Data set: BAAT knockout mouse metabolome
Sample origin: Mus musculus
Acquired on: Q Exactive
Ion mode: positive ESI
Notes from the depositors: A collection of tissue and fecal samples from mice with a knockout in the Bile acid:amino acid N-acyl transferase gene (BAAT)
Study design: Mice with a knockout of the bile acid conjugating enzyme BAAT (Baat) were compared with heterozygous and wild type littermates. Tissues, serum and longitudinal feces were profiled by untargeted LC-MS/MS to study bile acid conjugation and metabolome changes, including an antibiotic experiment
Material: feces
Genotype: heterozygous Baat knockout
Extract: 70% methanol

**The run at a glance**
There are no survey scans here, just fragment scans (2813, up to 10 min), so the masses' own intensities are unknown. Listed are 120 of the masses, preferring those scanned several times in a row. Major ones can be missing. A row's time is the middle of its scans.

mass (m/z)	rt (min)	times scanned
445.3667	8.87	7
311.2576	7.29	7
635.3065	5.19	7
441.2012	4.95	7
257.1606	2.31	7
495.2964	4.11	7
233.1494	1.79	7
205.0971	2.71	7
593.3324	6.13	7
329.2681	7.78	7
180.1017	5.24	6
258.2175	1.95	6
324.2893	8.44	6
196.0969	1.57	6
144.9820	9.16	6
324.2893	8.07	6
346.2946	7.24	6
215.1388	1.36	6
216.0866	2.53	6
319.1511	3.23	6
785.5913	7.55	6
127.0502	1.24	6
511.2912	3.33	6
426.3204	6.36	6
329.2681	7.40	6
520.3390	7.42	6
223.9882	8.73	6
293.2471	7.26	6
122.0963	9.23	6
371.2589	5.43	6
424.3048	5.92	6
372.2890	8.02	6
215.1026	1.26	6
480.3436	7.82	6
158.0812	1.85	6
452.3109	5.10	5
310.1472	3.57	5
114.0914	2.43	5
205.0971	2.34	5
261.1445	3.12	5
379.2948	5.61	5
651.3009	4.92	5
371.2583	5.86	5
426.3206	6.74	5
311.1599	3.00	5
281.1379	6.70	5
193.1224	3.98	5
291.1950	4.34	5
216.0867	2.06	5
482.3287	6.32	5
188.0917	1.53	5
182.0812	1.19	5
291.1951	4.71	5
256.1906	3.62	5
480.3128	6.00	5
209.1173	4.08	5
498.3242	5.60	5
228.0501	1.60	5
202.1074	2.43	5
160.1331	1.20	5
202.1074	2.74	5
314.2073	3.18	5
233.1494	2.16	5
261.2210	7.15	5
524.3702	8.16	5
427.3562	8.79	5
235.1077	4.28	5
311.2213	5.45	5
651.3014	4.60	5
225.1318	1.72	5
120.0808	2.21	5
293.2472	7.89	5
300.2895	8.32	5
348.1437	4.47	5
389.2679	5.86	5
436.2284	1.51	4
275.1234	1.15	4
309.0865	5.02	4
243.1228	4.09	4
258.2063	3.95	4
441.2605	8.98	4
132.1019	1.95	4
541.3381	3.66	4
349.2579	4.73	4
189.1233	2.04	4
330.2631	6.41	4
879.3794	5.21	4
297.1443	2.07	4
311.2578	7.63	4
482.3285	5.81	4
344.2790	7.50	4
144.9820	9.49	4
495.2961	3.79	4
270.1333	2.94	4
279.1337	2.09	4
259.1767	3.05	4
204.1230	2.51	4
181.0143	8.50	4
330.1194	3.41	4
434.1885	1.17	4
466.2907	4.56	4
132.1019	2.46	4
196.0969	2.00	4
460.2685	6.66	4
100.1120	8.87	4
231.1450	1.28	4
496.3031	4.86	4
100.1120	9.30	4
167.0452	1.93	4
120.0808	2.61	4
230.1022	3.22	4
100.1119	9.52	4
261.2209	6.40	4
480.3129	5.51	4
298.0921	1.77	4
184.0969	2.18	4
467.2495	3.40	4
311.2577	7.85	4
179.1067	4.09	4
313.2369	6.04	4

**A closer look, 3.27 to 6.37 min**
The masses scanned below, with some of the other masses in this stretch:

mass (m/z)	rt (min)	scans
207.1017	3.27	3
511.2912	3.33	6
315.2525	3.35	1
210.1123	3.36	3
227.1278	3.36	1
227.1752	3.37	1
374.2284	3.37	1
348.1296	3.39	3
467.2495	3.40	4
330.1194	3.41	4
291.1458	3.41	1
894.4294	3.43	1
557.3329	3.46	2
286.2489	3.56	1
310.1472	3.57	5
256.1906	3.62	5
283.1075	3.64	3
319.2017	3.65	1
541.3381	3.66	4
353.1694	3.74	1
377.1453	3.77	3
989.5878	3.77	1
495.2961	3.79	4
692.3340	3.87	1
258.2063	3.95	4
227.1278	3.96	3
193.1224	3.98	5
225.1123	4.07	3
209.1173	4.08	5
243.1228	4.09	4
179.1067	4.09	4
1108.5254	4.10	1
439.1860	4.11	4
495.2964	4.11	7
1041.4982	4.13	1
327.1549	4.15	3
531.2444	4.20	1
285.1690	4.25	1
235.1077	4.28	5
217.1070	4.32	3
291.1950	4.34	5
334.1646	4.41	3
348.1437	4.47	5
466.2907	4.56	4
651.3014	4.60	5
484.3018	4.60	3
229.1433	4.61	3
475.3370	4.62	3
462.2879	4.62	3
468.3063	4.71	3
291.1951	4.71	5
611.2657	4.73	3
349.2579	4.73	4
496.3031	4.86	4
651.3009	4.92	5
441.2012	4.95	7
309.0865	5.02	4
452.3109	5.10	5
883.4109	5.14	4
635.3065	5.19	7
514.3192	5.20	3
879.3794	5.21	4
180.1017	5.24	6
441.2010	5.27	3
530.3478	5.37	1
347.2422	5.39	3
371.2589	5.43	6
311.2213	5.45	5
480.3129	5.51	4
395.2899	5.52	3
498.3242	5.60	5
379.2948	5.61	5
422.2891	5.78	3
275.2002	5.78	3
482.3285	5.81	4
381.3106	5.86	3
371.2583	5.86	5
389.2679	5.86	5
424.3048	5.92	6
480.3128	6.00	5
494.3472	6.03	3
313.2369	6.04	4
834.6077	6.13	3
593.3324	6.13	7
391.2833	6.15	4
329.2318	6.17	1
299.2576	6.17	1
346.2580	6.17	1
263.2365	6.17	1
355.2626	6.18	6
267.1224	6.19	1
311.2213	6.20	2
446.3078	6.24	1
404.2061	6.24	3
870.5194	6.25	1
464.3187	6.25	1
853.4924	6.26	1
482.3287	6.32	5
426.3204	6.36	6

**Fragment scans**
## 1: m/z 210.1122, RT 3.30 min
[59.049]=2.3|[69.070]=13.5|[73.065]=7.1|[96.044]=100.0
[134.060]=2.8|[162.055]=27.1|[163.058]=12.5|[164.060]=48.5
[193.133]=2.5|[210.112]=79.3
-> Ion formula probably C11H16NO3+.
Ranked candidates for C11H15NO3 [M+H]+: 0.14 2-(3-hydroxypyridin-1-ium-1-yl)-4-methylpentanoate, CC(C)CC(C(=O)[O-])[n+]1cccc(O)c1 | 0.86 other
Peak formulas, by exact mass: 69.070 = C5H9+ | 73.065 = C4H9O+ | 96.044 = C5H6NO+ | 162.055 = C9H8NO2+ | 210.112 = precursor

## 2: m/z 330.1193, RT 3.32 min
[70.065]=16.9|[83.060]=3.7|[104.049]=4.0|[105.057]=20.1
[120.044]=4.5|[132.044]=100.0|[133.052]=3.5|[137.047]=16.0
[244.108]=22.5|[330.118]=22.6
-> Ion C15H16N5O4+, likely [M+H]+ of C15H15N5O4; structure open.
Peak formulas, by exact mass: 70.065 = C4H8N+ | 105.057 = C7H7N+• | 120.044 = C7H6NO+ | 132.044 = C8H6NO+ | 137.047 = C7H7NO2+• | 244.108 = C13H14N3O2+ (loss of C2H2N2O2) | 330.118 = precursor

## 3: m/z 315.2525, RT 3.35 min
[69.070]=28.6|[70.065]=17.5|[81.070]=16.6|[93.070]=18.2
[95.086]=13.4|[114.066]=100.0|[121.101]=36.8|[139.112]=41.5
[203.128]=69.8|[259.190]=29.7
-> Neutral losses: C4H8 to 259.190. Fragments with one fitting formula: 139.112 C9H15O+, 114.066 C4H8N3O+, 95.086 C7H11+, 93.070 C7H9+, 81.070 C6H9+, 70.065 C4H8N+, 69.070 C5H9+.

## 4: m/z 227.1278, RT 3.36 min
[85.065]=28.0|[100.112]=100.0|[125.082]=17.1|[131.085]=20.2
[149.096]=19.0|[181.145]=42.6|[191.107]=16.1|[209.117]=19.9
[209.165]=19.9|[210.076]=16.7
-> The ion is C12H19O4+.

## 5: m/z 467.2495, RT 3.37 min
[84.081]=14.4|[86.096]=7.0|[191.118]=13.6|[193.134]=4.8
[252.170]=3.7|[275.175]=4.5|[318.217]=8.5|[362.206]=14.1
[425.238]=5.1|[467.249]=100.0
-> Ion formula probably C22H35N4O7+. Class: Carboxylic acids and derivatives.
Ranked candidates for C22H34N4O7 [M+H]+: 0.11 CC(=O)NC(CCCCN=c1ccn(CCCCC(NC(C)=O)C(=O)O)c(C)c1O)C(=O)O | 0.89 other
Peak formulas, by exact mass: 84.081 = C5H10N+ | 86.096 = C5H12N+ | 191.118 = C11H15N2O+ | 193.134 = C11H17N2O+ | 252.170 = C13H22N3O2+ | 275.175 = C16H23N2O2+ | 318.217 = C18H28N3O2+ | 362.206 = C19H28N3O4+ | 425.238 = C20H33N4O6+ (loss of C2H2O) | 467.249 = precursor

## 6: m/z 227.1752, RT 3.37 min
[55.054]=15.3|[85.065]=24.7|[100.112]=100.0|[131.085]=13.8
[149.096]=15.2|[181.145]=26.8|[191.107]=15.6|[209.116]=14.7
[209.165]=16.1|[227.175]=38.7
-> Ion C12H23N2O2+, likely [M+H]+ of C12H22N2O2; structure open.
Peak formulas, by exact mass: 55.054 = C4H7+ | 85.065 = C5H9O+ | 100.112 = C6H14N+ | 131.085 = C10H11+ | 149.096 = C10H13O+ | 209.165 = C12H21N2O+ (loss of H2O) | 227.175 = precursor

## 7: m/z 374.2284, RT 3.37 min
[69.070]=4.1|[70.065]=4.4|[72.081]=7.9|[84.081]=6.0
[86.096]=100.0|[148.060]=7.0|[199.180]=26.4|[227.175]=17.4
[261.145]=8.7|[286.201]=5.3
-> Tentatively Ile-Ile-Glu, CCC(C)C(N)C(=O)NC(C(=O)NC(CCC(=O)O)C(=O)O)C(C)CC or a related isomer (C17H31N3O6, [M+H]+).
Ranked candidates for C17H31N3O6 [M+H]+: 0.17 Ile-Ile-Glu, CCC(C)C(N)C(=O)NC(C(=O)NC(CCC(=O)O)C(=O)O)C(C)CC | 0.10 Leu-Leu-Glu, CC(C)CC(N)C(=O)NC(CC(C)C)C(=O)NC(CCC(=O)O)C(=O)O | 0.07 Ile-Leu-Glu, CCC(C)C(N)C(=O)NC(CC(C)C)C(=O)NC(CCC(=O)O)C(=O)O | 0.05 Leu-Ile-Glu, CCC(C)C(NC(=O)C(N)CC(C)C)C(=O)NC(CCC(=O)O)C(=O)O | 0.61 other
Peak formulas, by exact mass: 69.070 = C5H9+ | 70.065 = C4H8N+ | 72.081 = C4H10N+ | 84.081 = C5H10N+ | 86.096 = C5H12N+ | 148.060 = C5H10NO4+ | 199.180 = C11H23N2O+ | 227.175 = C12H23N2O2+ | 261.145 = C11H21N2O5+ | 286.201 = C15H28NO4+ (loss of C2H4N2O2)

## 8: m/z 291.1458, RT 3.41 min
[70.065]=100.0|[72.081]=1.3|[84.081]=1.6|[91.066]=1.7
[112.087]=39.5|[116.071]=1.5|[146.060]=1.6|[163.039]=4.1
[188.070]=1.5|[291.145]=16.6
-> Fragments with one fitting formula: 112.087 C5H10N3+, 70.065 C4H8N+. Formula candidates: C14H19N4O3+, score 0.24.

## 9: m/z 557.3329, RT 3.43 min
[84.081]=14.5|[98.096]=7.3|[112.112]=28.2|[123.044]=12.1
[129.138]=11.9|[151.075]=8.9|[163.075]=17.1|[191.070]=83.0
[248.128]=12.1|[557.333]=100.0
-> Ion C30H45N4O6+, likely [M+H]+ of C30H44N4O6; structure open.
Ranked candidates for C30H44N4O6 [M+H]+: 0.06 COc1ccc(C=CC(=O)NCCCNCCCCN(CCCN)C(=O)CCc2ccc(O)c(O)c2)cc1OC (in silico) | 0.05 COc1ccc(C=CC(=O)NCCCNCCCCNCCCNC(=O)CCc2ccc(O)c(O)c2)cc1OC (in silico) | 0.89 other
Peak formulas, by exact mass: 84.081 = C5H10N+ | 98.096 = C6H12N+ | 112.112 = C7H14N+ | 123.044 = C7H7O2+ | 129.138 = C7H17N2+ | 151.075 = C9H11O2+ | 163.075 = C10H11O2+ | 191.070 = C11H11O3+ | 248.128 = C14H18NO3+ | 557.333 = precursor

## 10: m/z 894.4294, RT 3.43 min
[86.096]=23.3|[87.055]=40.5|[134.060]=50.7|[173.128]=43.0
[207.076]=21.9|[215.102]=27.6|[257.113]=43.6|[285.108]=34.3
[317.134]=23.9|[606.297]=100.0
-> Fragments with one fitting formula: 173.128 C8H17N2O2+, 87.055 C3H7N2O+, 86.096 C5H12N+.

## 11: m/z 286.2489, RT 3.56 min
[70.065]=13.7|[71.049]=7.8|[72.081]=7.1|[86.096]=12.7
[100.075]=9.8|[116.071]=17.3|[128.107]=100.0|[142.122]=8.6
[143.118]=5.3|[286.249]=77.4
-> Ion C15H32N3O2+, likely [M+H]+ of C15H31N3O2; structure open.
Ranked candidates for C15H31N3O2 [M+H]+: 0.09 CCCC(=O)NCCCCNCCCNC(=O)CCC (in silico) | 0.06 CC(C)C(=O)NCCCCNCCCNC(=O)C(C)C (in silico) | 0.85 other
Peak formulas, by exact mass: 70.065 = C4H8N+ | 71.049 = C4H7O+ | 72.081 = C4H10N+ | 86.096 = C5H12N+ | 100.075 = C5H10NO+ | 116.071 = C5H10NO2+ | 128.107 = C7H14NO+ | 142.122 = C8H16NO+ | 143.118 = C7H15N2O+ | 286.249 = precursor

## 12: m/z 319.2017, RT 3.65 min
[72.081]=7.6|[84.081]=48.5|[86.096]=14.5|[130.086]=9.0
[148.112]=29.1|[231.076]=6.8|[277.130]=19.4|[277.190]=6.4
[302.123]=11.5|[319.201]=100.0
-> Fragments with one fitting formula: 148.112 C10H14N+, 130.086 C6H12NO2+, 86.096 C5H12N+, 84.081 C5H10N+, 72.081 C4H10N+.

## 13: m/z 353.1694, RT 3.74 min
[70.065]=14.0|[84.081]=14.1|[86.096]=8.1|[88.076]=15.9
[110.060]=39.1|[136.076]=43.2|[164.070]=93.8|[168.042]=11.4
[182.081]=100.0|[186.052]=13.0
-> Fragments with one fitting formula: 136.076 C8H10NO+, 110.060 C6H8NO+, 88.076 C4H10NO+, 86.096 C5H12N+, 84.081 C5H10N+, 70.065 C4H8N+. Formula candidates: C17H25N2O6+, score 0.40.

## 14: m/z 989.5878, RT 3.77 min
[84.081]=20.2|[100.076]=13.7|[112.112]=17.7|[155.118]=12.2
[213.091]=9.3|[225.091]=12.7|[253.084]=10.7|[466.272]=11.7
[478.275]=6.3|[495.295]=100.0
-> Ion C56H77N8O8+, likely [2M+H]+ of C28H38N4O4; structure open. This ion alone may not settle the call.
Peak formulas, by exact mass: 84.081 = C5H10N+ | 100.076 = C5H10NO+ | 112.112 = C7H14N+ | 155.118 = C8H15N2O+ | 213.091 = C14H13O2+ | 225.091 = C15H13O2+ | 253.084 = C12H9N6O+ | 466.272 = C28H32N7+ | 478.275 = C33H36NO2+

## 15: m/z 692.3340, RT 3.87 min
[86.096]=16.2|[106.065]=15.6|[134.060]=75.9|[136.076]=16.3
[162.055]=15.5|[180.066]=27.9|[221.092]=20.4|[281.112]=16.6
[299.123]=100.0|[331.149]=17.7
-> Fragments with one fitting formula: 136.076 C8H10NO+, 106.065 C7H8N+, 86.096 C5H12N+.

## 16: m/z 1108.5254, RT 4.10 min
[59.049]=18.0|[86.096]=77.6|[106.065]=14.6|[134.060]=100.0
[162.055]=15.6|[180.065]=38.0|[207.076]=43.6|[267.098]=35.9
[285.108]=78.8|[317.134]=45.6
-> Fragments with one fitting formula: 106.065 C7H8N+, 86.096 C5H12N+, 59.049 C3H7O+.

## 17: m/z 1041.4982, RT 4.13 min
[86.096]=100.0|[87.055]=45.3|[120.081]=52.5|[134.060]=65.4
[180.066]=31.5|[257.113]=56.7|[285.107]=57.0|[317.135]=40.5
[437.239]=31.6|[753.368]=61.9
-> Fragments with one fitting formula: 120.081 C8H10N+, 87.055 C3H7N2O+, 86.096 C5H12N+.

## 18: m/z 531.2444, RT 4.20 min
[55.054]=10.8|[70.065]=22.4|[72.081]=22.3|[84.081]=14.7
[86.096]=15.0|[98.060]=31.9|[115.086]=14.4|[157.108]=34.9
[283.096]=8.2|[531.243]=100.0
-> Ion formula probably C26H35N4O8+.
Peak formulas, by exact mass: 55.054 = C4H7+ | 70.065 = C4H8N+ | 72.081 = C4H10N+ | 84.081 = C5H10N+ | 86.096 = C5H12N+ | 98.060 = C5H8NO+ | 115.086 = C5H11N2O+ | 157.108 = C6H13N4O+ | 283.096 = C17H15O4+ | 531.243 = precursor

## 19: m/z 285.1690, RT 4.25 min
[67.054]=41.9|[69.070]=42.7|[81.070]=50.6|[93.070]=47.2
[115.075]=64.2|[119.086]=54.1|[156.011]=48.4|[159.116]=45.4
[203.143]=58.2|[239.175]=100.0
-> Fragments with one fitting formula: 119.086 C9H11+, 115.075 C6H11O2+, 93.070 C7H9+, 81.070 C6H9+, 69.070 C5H9+, 67.054 C5H7+.

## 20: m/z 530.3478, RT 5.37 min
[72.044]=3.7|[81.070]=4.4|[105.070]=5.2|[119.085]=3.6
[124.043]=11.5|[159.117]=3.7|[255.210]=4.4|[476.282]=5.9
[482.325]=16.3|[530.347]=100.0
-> Fragments with one fitting formula: 159.117 C12H15+, 119.085 C9H11+, 105.070 C8H9+, 81.070 C6H9+, 72.044 C3H6NO+.

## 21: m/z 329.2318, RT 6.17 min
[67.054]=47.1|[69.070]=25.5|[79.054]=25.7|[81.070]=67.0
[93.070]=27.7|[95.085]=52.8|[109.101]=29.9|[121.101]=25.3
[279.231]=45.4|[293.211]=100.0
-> The ion is C18H33O5+.
Peak formulas, by exact mass: 67.054 = C5H7+ | 69.070 = C5H9+ | 79.054 = C6H7+ | 81.070 = C6H9+ | 93.070 = C7H9+ | 95.085 = C7H11+ | 109.101 = C8H13+ | 121.101 = C9H13+ | 293.211 = C18H29O3+ (loss of 2 H2O)

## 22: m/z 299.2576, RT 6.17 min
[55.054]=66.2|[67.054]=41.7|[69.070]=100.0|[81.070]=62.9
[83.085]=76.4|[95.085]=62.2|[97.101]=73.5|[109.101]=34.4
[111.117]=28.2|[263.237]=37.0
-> The ion is C18H35O3+.
Peak formulas, by exact mass: 55.054 = C4H7+ | 67.054 = C5H7+ | 69.070 = C5H9+ | 81.070 = C6H9+ | 83.085 = C6H11+ | 95.085 = C7H11+ | 97.101 = C7H13+ | 109.101 = C8H13+ | 111.117 = C8H15+ | 263.237 = C18H31O+ (loss of 2 H2O)

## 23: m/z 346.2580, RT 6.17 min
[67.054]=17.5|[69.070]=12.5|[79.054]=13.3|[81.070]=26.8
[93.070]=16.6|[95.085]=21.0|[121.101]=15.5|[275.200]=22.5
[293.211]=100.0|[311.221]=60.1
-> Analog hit: alprostadil | CCCCCC(O)C=CC1C(O)CC(=O)C1CCCCCCC(=O)O | [M+NH4]+ | delta -26.0157 | -C2H2. Formula C18H32O5, [M+NH4]+. The scaffold is a hypothesis.
Peak formulas, by exact mass: 67.054 = C5H7+ | 69.070 = C5H9+ | 79.054 = C6H7+ | 81.070 = C6H9+ | 93.070 = C7H9+ | 95.085 = C7H11+ | 121.101 = C9H13+ | 275.200 = C18H27O2+ | 293.211 = C18H29O3+ (loss of 2 H2O + NH3) | 311.221 = C18H31O4+ (loss of H2O + NH3)

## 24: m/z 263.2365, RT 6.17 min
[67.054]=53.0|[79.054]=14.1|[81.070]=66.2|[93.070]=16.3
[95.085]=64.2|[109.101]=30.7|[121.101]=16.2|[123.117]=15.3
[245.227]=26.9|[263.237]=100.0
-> The ion is C18H31O+.
Peak formulas, by exact mass: 67.054 = C5H7+ | 79.054 = C6H7+ | 81.070 = C6H9+ | 93.070 = C7H9+ | 95.085 = C7H11+ | 109.101 = C8H13+ | 121.101 = C9H13+ | 123.117 = C9H15+ | 245.227 = C18H29+ (loss of H2O) | 263.237 = precursor

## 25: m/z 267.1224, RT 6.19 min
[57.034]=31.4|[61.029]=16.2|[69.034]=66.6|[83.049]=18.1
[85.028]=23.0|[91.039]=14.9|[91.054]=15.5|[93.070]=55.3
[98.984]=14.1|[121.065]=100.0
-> The ion is C14H19O5+.
Ranked candidates for C14H20O6 [M+H-H2O]+: 0.06 Cc1ccc(C2OC(CO)C(O)C(C(O)CO)O2)cc1 | 0.06 Cc1ccc(C2OCC(O)C(C(O)C(O)CO)O2)cc1 | 0.88 other
Peak formulas, by exact mass: 57.034 = C3H5O+ | 61.029 = C2H5O2+ | 69.034 = C4H5O+ | 83.049 = C5H7O+ | 85.028 = C4H5O2+ | 91.039 = C3H7O3+ | 91.054 = C7H7+ | 93.070 = C7H9+ | 121.065 = C8H9O+

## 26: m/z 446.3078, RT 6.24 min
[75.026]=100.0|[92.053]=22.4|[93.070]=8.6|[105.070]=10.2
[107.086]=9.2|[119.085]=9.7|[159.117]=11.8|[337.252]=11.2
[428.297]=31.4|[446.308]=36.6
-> Ion formula probably C27H44NO2S+.
Peak formulas, by exact mass: 75.026 = C3H7S+ | 92.053 = C3H10NS+ | 93.070 = C7H9+ | 105.070 = C8H9+ | 107.086 = C8H11+ | 119.085 = C9H11+ | 159.117 = C12H15+ | 337.252 = C24H33O+ | 428.297 = C27H42NOS+ (loss of H2O) | 446.308 = precursor

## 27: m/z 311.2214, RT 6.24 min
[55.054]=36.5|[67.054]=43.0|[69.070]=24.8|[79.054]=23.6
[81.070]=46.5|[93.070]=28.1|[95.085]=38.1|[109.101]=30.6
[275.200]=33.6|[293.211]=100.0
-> Elutes with scan 23, and the two masses fit one molecule, C18H32O5, as [M+NH4]+ there and [M+H-H2O]+ here. So this ion is probably C18H31O4+.
Peak formulas, by exact mass: 55.054 = C4H7+ | 67.054 = C5H7+ | 69.070 = C5H9+ | 79.054 = C6H7+ | 81.070 = C6H9+ | 93.070 = C7H9+ | 95.085 = C7H11+ | 109.101 = C8H13+ | 275.200 = C18H27O2+ (loss of 2 H2O) | 293.211 = C18H29O3+ (loss of H2O)

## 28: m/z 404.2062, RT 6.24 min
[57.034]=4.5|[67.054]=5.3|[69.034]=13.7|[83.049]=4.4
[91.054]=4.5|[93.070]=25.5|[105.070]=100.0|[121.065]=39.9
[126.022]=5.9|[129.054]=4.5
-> The ion is C22H30NO6+.
Peak formulas, by exact mass: 57.034 = C3H5O+ | 67.054 = C5H7+ | 69.034 = C4H5O+ | 83.049 = C5H7O+ | 91.054 = C7H7+ | 93.070 = C7H9+ | 105.070 = C8H9+ | 121.065 = C8H9O+ | 129.054 = C6H9O3+

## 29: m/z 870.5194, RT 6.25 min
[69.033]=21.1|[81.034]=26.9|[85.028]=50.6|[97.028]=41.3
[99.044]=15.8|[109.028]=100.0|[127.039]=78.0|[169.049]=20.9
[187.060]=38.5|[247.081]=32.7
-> Ion C45H76NO15+, likely [M+NH4]+ of C45H72O15; structure open.
Peak formulas, by exact mass: 69.033 = C4H5O+ | 81.034 = C5H5O+ | 85.028 = C4H5O2+ | 97.028 = C5H5O2+ | 99.044 = C5H7O2+ | 109.028 = C6H5O2+ | 127.039 = C6H7O3+ | 169.049 = C8H9O4+ | 187.060 = C8H11O5+ | 247.081 = C10H15O7+

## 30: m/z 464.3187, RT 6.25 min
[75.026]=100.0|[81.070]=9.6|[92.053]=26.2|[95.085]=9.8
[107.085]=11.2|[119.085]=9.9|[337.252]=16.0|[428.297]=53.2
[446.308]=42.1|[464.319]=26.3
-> [M+H-H2O]+ of C27H47NO4S; best candidate, uncertain: CSCCNC(=O)CCC(C)C1CCC2C3C(O)CC4CC(O)CCC4(C)C3CC(O)C12C.
Ranked candidates for C27H47NO4S [M+H-H2O]+: 0.59 CSCCNC(=O)CCC(C)C1CCC2C3C(O)CC4CC(O)CCC4(C)C3CC(O)C12C | 0.09 CSCCNC(=O)CCC(C)C1CCC2C3C(O)C(O)C4CC(O)CCC4(C)C3CCC12C | 0.32 other
Peak formulas, by exact mass: 75.026 = C3H7S+ | 81.070 = C6H9+ | 92.053 = C3H10NS+ | 95.085 = C7H11+ | 107.085 = C8H11+ | 119.085 = C9H11+ | 337.252 = C24H33O+ | 428.297 = C27H42NOS+ (loss of 2 H2O) | 446.308 = C27H44NO2S+ (loss of H2O) | 464.319 = precursor

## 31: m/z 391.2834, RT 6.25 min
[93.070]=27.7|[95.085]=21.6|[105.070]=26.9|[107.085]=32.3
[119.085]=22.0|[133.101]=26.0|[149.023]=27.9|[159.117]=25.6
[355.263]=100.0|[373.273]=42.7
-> The ion is C24H39O4+. Class: Steroids and steroid derivatives.
Ranked candidates for C24H38O4 [M+H]+: 0.09 3beta-Hydroxy-11-oxo-5beta-cholan-24-oic Acid, CC(CCC(=O)O)C1CCC2C3CCC4CC(O)CCC4(C)C3C(=O)CC12C | 0.08 3alpha,12beta-Dihydroxy-5beta-chol-9(11)-en-24-oic Acid, CC(CCC(=O)O)C1CCC2C3CCC4CC(O)CCC4(C)C3=CC(O)C12C | 0.03 CC12CCCCC1C(O)CC1C2CCC2(C)C(C(CCC=O)C(=O)O)CCC12 | 0.80 other
Peak formulas, by exact mass: 93.070 = C7H9+ | 95.085 = C7H11+ | 105.070 = C8H9+ | 107.085 = C8H11+ | 119.085 = C9H11+ | 133.101 = C10H13+ | 149.023 = C8H5O3+ | 159.117 = C12H15+ | 355.263 = C24H35O2+ (loss of 2 H2O) | 373.273 = C24H37O3+ (loss of H2O)

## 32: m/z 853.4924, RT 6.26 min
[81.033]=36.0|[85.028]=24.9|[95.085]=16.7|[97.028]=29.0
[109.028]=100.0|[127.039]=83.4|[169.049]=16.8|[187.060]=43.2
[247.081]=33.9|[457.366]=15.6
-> Elutes with scan 29, and together they fit one molecule, C45H72O15, as [M+NH4]+ there and [M+H]+ here. The ion is then C45H73O15+.
Peak formulas, by exact mass: 81.033 = C5H5O+ | 85.028 = C4H5O2+ | 95.085 = C7H11+ | 97.028 = C5H5O2+ | 109.028 = C6H5O2+ | 127.039 = C6H7O3+ | 169.049 = C8H9O4+ | 187.060 = C8H11O5+ | 247.081 = C10H15O7+ | 457.366 = C30H49O3+

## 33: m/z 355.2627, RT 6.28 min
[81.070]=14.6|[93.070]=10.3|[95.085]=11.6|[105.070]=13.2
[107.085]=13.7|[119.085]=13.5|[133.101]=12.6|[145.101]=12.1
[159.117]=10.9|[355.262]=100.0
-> The ion is C24H35O2+. Class: Steroids and steroid derivatives.
Peak formulas, by exact mass: 81.070 = C6H9+ | 93.070 = C7H9+ | 95.085 = C7H11+ | 105.070 = C8H9+ | 107.085 = C8H11+ | 119.085 = C9H11+ | 133.101 = C10H13+ | 145.101 = C11H13+ | 159.117 = C12H15+ | 355.262 = precursor

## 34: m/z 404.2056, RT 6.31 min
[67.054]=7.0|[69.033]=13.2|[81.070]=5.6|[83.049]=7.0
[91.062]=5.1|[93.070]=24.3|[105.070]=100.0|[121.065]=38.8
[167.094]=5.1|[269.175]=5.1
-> Ion C22H30NO6+, likely [M+NH4]+ of C22H26O6; structure open.
Ranked candidates for C22H26O6 [M+NH4]+: 0.19 Cc1ccc(C2OC3COC(c4ccc(C)cc4)OC3C(C(O)CO)O2)cc1 | 0.10 Cc1ccc(C2OCC(C(O)C(O)C3COC(c4ccc(C)cc4)O3)O2)cc1 | 0.06 Cc1ccc(C2OCC(C3OC(c4ccc(C)cc4)OC3C(O)CO)O2)cc1 | 0.05 Cc1cccc(C2OC3COC(c4cccc(C)c4)OC3C(C(O)CO)O2)c1 | 0.04 Cc1ccccc1C1OC2COC(c3ccccc3C)OC2C(C(O)CO)O1 | 0.56 other
Peak formulas, by exact mass: 67.054 = C5H7+ | 69.033 = C4H5O+ | 81.070 = C6H9+ | 83.049 = C5H7O+ | 93.070 = C7H9+ | 105.070 = C8H9+ | 121.065 = C8H9O+ | 269.175 = C15H25O4+

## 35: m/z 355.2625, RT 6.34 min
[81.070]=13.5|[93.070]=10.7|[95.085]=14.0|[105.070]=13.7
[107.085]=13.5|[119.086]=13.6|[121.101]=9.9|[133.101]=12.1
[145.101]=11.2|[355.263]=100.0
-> The ion is C24H35O2+. Class: Steroids and steroid derivatives. Possibly formed in the source.
Peak formulas, by exact mass: 81.070 = C6H9+ | 93.070 = C7H9+ | 95.085 = C7H11+ | 105.070 = C8H9+ | 107.085 = C8H11+ | 119.086 = C9H11+ | 121.101 = C9H13+ | 133.101 = C10H13+ | 145.101 = C11H13+ | 355.263 = precursor

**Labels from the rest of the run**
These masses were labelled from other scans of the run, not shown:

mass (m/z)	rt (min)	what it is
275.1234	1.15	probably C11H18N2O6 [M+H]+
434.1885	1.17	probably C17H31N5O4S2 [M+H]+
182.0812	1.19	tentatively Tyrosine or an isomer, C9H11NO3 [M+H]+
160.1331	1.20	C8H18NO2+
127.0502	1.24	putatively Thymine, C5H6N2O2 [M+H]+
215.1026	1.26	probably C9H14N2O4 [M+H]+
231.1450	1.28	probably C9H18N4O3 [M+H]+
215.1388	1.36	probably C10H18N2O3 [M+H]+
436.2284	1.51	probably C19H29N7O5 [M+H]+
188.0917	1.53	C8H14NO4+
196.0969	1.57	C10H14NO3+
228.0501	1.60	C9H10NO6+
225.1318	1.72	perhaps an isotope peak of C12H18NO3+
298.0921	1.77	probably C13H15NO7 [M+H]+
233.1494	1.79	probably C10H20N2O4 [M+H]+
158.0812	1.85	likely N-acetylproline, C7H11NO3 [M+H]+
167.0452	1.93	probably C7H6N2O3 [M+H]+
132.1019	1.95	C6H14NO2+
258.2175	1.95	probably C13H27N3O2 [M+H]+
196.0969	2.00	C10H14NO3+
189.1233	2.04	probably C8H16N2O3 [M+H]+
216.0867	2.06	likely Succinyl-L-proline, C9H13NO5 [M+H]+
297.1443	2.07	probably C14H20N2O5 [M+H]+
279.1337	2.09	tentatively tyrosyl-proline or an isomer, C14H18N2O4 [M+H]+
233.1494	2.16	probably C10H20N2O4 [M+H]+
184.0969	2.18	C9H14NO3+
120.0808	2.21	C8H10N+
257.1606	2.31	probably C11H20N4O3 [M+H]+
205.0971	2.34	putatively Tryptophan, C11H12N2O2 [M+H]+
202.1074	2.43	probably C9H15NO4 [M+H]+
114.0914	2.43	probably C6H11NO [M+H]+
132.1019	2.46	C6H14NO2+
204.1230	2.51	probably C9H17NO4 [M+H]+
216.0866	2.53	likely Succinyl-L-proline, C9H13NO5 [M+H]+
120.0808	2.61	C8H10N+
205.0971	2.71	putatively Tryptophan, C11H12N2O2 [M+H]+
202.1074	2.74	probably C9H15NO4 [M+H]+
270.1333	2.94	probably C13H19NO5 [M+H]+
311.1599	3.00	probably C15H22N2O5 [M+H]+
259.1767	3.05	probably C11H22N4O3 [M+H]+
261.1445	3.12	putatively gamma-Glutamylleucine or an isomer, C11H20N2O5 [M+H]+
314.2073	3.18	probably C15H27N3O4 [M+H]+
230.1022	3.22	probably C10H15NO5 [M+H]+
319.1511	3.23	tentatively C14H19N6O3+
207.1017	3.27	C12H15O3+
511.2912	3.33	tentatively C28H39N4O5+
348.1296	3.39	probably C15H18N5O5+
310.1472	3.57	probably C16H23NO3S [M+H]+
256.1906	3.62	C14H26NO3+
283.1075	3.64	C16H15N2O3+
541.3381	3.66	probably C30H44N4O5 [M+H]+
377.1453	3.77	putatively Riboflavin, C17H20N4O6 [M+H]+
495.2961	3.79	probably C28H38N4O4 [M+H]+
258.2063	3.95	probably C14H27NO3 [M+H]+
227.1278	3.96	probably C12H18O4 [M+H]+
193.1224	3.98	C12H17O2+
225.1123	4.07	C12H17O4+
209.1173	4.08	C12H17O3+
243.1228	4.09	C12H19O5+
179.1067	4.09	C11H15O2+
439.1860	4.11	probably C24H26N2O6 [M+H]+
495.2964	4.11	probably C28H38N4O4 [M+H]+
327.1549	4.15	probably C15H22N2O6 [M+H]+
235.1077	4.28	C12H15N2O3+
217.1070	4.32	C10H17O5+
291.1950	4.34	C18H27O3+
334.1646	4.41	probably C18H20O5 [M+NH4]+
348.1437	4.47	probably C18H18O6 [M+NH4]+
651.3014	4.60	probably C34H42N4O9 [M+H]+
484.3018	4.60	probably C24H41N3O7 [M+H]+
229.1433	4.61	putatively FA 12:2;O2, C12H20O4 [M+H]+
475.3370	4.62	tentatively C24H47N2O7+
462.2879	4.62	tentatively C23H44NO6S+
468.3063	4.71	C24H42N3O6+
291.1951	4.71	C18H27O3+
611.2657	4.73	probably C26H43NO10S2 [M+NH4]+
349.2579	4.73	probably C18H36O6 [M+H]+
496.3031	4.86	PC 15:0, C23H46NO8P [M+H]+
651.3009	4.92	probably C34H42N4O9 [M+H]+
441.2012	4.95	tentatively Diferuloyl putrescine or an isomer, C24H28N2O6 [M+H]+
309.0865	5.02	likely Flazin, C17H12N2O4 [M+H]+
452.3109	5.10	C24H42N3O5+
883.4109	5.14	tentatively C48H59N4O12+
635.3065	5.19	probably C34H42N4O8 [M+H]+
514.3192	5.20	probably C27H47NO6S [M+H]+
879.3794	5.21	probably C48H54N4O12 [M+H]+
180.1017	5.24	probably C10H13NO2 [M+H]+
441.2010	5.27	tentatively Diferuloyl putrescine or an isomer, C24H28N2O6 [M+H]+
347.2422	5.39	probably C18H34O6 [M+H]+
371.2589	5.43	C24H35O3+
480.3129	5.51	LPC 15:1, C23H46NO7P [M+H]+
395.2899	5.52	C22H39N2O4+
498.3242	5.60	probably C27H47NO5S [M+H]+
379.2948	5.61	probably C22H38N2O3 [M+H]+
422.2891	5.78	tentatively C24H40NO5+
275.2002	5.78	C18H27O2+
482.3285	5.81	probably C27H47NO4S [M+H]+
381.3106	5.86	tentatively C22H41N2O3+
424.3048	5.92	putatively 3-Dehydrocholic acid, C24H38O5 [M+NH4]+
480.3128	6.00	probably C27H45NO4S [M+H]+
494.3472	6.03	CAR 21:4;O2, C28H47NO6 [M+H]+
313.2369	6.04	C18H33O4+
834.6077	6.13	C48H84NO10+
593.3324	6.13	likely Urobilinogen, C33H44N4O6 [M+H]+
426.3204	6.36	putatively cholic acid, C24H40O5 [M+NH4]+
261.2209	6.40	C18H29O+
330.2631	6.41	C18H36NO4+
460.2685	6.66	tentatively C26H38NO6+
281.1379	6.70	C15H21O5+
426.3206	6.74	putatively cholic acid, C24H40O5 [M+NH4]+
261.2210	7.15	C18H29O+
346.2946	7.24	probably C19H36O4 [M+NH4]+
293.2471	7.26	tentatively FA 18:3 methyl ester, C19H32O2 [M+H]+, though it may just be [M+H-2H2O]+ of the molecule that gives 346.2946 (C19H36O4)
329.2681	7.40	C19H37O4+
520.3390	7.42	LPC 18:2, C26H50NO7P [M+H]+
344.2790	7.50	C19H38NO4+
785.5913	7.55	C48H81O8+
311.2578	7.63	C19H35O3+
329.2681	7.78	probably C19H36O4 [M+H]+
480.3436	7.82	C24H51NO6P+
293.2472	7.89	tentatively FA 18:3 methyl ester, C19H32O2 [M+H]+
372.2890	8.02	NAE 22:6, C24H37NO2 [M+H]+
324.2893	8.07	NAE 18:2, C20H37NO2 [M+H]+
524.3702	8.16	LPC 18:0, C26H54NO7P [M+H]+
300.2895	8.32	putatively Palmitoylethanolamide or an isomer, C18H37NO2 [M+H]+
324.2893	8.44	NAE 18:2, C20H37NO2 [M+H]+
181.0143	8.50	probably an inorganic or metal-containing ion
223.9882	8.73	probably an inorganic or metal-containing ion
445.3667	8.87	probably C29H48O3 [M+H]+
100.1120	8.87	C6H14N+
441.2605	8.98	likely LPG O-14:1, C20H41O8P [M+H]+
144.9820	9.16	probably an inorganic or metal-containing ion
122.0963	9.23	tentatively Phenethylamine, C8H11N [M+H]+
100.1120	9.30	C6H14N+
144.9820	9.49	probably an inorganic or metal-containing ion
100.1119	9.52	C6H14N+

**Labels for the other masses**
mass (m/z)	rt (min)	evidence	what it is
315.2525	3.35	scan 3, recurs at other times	unassigned (perhaps background, or a peak's tail)
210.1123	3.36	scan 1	tentatively C11H16NO3+
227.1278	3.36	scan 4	probably C12H19O4+
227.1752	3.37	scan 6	probably C12H22N2O2 [M+H]+
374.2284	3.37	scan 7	tentatively Ile-Ile-Glu or an isomer, C17H31N3O6 [M+H]+
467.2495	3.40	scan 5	tentatively C22H35N4O7+
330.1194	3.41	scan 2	probably C15H15N5O4 [M+H]+
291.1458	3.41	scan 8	unassigned
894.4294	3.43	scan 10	unassigned
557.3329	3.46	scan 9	probably C30H44N4O6 [M+H]+
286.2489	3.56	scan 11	probably C15H31N3O2 [M+H]+
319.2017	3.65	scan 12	unassigned
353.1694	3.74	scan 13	unassigned
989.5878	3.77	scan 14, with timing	probably [2M+H]+ of the molecule that gives 495.2961 (C28H38N4O4)
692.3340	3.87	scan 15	unassigned
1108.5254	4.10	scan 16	unassigned
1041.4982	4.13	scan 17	unassigned
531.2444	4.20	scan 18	tentatively C26H35N4O8+
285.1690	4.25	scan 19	unassigned
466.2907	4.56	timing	probably [M+H-H2O]+ of the molecule that gives 484.3018 (C24H41N3O7)
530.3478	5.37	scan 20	unassigned
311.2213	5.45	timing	probably [M+H-2H2O]+ of the molecule that gives 347.2422 (C18H34O6)
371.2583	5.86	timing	probably [M+H-2H2O]+ of the molecule that gives 424.3048 (putatively 3-Dehydrocholic acid)
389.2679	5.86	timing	probably [M+H-H2O]+ of the molecule that gives 424.3048 (putatively 3-Dehydrocholic acid)
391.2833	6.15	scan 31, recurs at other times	C24H39O4+ (perhaps background, or a peak's tail)
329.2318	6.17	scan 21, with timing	probably [M+H]+ of the molecule that gives 346.2580 (C18H32O5)
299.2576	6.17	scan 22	C18H35O3+
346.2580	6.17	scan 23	probably C18H32O5 [M+NH4]+
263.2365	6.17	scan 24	C18H31O+
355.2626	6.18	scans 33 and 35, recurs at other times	C24H35O2+ (perhaps background, or a peak's tail)
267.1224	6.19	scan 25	C14H19O5+
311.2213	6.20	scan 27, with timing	probably [M+H-H2O]+ of the molecule that gives 346.2580 (C18H32O5)
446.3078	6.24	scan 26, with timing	probably [M+H-2H2O]+ of the molecule that gives 464.3187 (C27H47NO4S)
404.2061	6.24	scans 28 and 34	probably C22H26O6 [M+NH4]+
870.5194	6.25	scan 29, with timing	probably [M+NH4]+ of the molecule that gives 853.4924 (C45H72O15)
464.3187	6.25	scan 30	tentatively CSCCNC(=O)CCC(C)C1CCC2C3C(O)CC4CC(O)CCC4(C)C3CC(O)C12C, C27H47NO4S [M+H-H2O]+
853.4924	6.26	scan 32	probably C45H72O15 [M+H]+
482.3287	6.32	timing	probably [M+H]+ of the molecule that gives 464.3187 (C27H47NO4S)
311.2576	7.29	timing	probably [M+H-H2O]+ of the molecule that gives 346.2946 (C19H36O4)
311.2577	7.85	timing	probably [M+H-H2O]+ of the molecule that gives 329.2681 (C19H36O4)
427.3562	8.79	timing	probably [M+H-H2O]+ of the molecule that gives 445.3667 (C29H48O3)

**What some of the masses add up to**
- At 3.79 min, 2 masses probably come from one molecule, C28H38N4O4: 495.2961 [M+H]+ and 989.5878 [2M+H]+.
- At 4.60 min, 2 masses probably come from one molecule, C24H41N3O7: 484.3018 [M+H]+ and 466.2907 [M+H-H2O]+.
- At 5.39 min, 2 masses probably come from one molecule, C18H34O6: 347.2422 [M+H]+ and 311.2213 [M+H-2H2O]+.
- At 5.92 min, 3 masses probably come from one molecule, putatively 3-Dehydrocholic acid (C24H38O5): 424.3048 [M+NH4]+, 389.2679 [M+H-H2O]+ and 371.2583 [M+H-2H2O]+.
- At 6.17 min, 3 masses probably come from one molecule, C18H32O5: 346.2580 [M+NH4]+, 329.2318 [M+H]+ and 311.2213 [M+H-H2O]+.
- At 6.25 min, 3 masses probably come from one molecule, tentatively CSCCNC(=O)CCC(C)C1CCC2C3C(O)CC4CC(O)CCC4(C)C3CC(O)C12C (C27H47NO4S): 464.3187 [M+H-H2O]+, 482.3287 [M+H]+ and 446.3078 [M+H-2H2O]+.
- At 6.26 min, 2 masses probably come from one molecule, C45H72O15: 853.4924 [M+H]+ and 870.5194 [M+NH4]+.
- At 7.24 min, 2 masses probably come from one molecule, C19H36O4: 346.2946 [M+NH4]+ and 311.2576 [M+H-H2O]+.
- At 7.78 min, 2 masses probably come from one molecule, C19H36O4: 329.2681 [M+H]+ and 311.2577 [M+H-H2O]+.
- At 8.87 min, 2 masses probably come from one molecule, C29H48O3: 445.3667 [M+H]+ and 427.3562 [M+H-H2O]+.